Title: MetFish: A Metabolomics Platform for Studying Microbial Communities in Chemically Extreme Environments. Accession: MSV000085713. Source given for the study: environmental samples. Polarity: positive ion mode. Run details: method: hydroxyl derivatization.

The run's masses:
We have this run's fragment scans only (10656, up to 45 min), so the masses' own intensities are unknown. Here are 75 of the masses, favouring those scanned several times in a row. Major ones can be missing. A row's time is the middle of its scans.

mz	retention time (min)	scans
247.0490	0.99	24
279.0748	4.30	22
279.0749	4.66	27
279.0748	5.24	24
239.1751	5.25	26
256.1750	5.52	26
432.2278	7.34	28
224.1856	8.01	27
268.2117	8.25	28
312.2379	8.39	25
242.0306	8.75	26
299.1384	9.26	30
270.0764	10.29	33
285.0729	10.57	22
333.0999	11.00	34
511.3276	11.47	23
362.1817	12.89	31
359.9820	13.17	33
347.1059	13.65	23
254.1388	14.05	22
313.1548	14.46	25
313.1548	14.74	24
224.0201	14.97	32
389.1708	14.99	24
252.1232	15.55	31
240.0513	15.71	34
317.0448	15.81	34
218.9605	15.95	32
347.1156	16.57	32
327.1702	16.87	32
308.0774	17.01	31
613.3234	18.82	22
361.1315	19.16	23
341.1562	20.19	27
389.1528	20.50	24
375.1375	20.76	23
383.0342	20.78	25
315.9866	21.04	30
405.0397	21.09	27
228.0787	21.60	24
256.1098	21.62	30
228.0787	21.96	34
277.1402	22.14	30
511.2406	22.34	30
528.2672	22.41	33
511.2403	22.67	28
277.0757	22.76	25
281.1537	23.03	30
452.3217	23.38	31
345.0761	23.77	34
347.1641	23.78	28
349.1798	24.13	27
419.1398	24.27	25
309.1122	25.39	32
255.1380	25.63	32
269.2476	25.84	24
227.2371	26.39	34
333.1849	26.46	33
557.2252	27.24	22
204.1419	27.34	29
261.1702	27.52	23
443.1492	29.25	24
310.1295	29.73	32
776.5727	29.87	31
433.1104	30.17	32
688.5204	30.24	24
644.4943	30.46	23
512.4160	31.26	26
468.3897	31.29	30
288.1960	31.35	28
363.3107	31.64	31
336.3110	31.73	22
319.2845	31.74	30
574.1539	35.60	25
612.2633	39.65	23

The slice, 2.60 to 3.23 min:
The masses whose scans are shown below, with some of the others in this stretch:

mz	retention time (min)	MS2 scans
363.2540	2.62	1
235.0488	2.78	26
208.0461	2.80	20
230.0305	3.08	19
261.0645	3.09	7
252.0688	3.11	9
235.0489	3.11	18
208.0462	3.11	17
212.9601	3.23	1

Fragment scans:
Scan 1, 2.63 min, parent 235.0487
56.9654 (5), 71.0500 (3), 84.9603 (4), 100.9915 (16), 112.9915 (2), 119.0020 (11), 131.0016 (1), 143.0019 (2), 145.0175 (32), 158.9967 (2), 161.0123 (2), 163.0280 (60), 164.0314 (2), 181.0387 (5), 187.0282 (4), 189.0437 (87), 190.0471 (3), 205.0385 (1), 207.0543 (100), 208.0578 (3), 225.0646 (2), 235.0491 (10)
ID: Reads as metal adduct ion.

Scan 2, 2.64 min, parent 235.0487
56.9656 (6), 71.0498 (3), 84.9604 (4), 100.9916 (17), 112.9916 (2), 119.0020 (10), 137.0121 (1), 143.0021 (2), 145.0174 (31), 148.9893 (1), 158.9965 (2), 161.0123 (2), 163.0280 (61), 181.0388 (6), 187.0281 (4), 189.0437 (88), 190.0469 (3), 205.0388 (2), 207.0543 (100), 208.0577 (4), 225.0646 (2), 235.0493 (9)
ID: Reads as metal adduct ion.

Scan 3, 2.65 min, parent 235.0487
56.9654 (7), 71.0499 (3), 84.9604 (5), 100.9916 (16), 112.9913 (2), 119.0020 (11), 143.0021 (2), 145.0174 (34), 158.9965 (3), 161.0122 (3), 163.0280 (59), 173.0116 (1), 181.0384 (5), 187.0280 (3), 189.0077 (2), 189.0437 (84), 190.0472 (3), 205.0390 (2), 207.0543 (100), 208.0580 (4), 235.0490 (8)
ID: Reads as metal adduct ion.

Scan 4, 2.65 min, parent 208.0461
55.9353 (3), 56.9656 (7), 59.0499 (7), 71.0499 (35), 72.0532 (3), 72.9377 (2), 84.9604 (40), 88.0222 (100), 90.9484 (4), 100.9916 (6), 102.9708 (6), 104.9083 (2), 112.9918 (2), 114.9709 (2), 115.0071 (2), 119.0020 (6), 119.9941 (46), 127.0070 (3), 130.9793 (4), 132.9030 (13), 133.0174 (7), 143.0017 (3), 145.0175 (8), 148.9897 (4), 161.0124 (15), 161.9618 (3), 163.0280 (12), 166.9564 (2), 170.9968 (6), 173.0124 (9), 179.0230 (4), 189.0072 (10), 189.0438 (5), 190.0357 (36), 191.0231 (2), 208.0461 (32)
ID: Likely formula C7H13NO2S2 ([M+H]+, ion C7H14NO2S2+).
Peak assignments:
- 59.0499 C3H7O+
- 71.0499 C4H7O+
- 88.0222 C3H6NS+
- 119.9941 C3H6NS2+ (loss of C4H8O2)
- 190.0357 C7H12NOS2+ (loss of H2O)
- 208.0461 C7H14NO2S2+ precursor
Possible structures for C7H13NO2S2 [M+H]+ (probability):
- CC(CSC(=S)N(C)C)C(=O)O (in silico) (7%)
- 2-(dimethylcarbamothioylsulfanyl)butanoic acid, CCC(SC(=S)N(C)C)C(=O)O (3%)
- other (90%)

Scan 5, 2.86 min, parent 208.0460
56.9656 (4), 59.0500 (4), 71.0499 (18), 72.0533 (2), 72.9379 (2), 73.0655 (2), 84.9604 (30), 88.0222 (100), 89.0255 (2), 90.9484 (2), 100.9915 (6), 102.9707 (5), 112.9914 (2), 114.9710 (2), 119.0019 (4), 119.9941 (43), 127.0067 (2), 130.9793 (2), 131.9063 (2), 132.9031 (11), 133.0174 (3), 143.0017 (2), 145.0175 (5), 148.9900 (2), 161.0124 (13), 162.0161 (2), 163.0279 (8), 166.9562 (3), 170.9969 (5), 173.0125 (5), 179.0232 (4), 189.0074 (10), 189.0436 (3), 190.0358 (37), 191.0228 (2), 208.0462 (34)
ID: Likely formula C7H13NO2S2 ([M+H]+, ion C7H14NO2S2+).
Peak assignments:
- 59.0500 C3H7O+
- 71.0499 C4H7O+
- 88.0222 C3H6NS+
- 119.9941 C3H6NS2+ (loss of C4H8O2)
- 190.0358 C7H12NOS2+ (loss of H2O)
- 208.0462 C7H14NO2S2+ precursor
Possible structures for C7H13NO2S2 [M+H]+ (probability):
- CC(CSC(=S)N(C)C)C(=O)O (in silico) (7%)
- 2-(dimethylcarbamothioylsulfanyl)butanoic acid, CCC(SC(=S)N(C)C)C(=O)O (3%)
- other (90%)

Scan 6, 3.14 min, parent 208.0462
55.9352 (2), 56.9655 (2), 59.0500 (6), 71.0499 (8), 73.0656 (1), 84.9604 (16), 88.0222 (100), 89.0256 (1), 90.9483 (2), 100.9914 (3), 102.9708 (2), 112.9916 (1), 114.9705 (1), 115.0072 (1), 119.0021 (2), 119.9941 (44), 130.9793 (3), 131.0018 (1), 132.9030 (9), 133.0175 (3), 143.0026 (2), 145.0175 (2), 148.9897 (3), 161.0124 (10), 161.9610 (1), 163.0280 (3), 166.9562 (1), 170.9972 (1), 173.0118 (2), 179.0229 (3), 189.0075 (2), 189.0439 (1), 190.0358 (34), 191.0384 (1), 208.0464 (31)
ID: Likely formula C7H13NO2S2 ([M+H]+, ion C7H14NO2S2+).
Peak assignments:
- 59.0500 C3H7O+
- 71.0499 C4H7O+
- 88.0222 C3H6NS+
- 119.9941 C3H6NS2+ (loss of C4H8O2)
- 190.0358 C7H12NOS2+ (loss of H2O)
- 208.0464 C7H14NO2S2+ precursor
Possible structures for C7H13NO2S2 [M+H]+ (probability):
- CC(CSC(=S)N(C)C)C(=O)O (in silico) (7%)
- 2-(dimethylcarbamothioylsulfanyl)butanoic acid, CCC(SC(=S)N(C)C)C(=O)O (3%)
- other (90%)

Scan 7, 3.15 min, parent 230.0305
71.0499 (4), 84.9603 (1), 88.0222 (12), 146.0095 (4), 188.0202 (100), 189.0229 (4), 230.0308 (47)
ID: Ion formula probably C9H12NO2S2+.
Peak assignments:
- 88.0222 C3H6NS+
- 188.0202 C7H10NOS2+ (loss of C2H2O)
- 230.0308 C9H12NO2S2+ precursor

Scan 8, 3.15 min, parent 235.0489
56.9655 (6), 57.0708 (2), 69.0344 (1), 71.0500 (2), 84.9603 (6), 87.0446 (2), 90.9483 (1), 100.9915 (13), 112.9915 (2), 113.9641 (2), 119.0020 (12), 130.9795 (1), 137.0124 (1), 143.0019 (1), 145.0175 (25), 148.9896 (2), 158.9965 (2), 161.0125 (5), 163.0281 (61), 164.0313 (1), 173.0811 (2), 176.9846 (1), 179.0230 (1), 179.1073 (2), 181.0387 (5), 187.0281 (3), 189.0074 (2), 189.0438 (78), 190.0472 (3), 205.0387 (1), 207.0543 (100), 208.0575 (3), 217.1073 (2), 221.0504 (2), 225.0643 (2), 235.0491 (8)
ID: Reads as metal adduct ion.

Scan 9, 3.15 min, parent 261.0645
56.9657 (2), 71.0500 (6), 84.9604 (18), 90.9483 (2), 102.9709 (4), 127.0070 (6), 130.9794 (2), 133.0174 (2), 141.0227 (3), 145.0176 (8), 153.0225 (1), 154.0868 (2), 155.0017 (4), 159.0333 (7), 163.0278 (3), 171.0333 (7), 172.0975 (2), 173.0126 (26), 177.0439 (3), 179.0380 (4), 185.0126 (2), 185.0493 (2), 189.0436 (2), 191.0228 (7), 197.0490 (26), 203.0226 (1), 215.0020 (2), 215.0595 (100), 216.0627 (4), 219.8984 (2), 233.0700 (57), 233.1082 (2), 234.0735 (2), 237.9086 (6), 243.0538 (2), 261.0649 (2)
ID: Reads as metal adduct ion.

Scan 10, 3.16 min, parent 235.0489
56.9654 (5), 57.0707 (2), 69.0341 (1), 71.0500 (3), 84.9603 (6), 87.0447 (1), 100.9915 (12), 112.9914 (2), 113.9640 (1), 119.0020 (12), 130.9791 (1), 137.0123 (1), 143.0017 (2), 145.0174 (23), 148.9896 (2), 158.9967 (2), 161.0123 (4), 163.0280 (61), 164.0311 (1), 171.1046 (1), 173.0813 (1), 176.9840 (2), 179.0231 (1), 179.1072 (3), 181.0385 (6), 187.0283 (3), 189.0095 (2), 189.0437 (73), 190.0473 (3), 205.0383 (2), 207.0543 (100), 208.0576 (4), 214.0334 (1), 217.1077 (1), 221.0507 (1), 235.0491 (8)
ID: Reads as metal adduct ion.

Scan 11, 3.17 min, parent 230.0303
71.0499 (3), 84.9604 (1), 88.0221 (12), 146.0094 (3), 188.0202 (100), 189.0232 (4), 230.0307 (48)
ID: Ion formula probably C9H12NO2S2+.
Peak assignments:
- 88.0221 C3H6NS+
- 188.0202 C7H10NOS2+ (loss of C2H2O)
- 230.0307 C9H12NO2S2+ precursor

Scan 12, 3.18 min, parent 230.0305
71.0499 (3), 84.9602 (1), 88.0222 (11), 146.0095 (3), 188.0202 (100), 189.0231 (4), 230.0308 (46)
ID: Ion formula probably C9H12NO2S2+.
Peak assignments:
- 88.0222 C3H6NS+
- 188.0202 C7H10NOS2+ (loss of C2H2O)
- 230.0308 C9H12NO2S2+ precursor

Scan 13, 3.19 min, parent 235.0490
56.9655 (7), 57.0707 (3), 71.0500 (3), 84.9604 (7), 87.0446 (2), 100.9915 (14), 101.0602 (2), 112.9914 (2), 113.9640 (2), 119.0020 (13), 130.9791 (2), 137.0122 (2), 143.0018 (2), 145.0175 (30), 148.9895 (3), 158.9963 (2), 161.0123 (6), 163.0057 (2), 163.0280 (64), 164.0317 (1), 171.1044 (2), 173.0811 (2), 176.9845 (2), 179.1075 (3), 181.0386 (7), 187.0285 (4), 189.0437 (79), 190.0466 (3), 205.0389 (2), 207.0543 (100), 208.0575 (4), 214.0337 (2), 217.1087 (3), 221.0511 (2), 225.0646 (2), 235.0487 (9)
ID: Reads as metal adduct ion.

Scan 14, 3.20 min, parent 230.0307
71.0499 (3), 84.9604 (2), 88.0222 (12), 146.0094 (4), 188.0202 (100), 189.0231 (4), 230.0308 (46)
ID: Ion formula probably C9H12NO2S2+.
Peak assignments:
- 88.0222 C3H6NS+
- 188.0202 C7H10NOS2+ (loss of C2H2O)
- 230.0308 C9H12NO2S2+ precursor

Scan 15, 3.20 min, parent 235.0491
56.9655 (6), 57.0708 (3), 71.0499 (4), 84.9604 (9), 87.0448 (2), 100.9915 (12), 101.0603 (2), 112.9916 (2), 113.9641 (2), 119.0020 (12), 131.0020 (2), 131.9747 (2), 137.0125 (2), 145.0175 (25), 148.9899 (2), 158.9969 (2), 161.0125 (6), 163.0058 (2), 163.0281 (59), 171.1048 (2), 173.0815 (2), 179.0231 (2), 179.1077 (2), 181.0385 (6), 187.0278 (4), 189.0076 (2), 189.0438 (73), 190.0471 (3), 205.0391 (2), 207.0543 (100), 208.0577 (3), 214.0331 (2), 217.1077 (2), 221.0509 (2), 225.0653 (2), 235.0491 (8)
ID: Reads as metal adduct ion.

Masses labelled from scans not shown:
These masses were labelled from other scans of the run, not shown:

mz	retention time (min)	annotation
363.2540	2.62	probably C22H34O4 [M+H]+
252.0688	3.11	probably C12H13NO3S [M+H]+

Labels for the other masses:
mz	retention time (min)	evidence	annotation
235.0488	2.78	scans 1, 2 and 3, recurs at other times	probably a metal adduct ion (perhaps background, or a peak's tail)
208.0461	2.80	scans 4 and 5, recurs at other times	probably C7H13NO2S2 [M+H]+ (perhaps background, or a peak's tail)
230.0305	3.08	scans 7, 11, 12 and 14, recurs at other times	tentatively C9H12NO2S2+ (perhaps background, or a peak's tail)
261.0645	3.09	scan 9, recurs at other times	probably a metal adduct ion (perhaps background, or a peak's tail)
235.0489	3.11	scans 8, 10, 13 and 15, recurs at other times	probably a metal adduct ion (perhaps background, or a peak's tail)
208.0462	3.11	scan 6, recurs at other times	probably C7H13NO2S2 [M+H]+ (perhaps background, or a peak's tail)
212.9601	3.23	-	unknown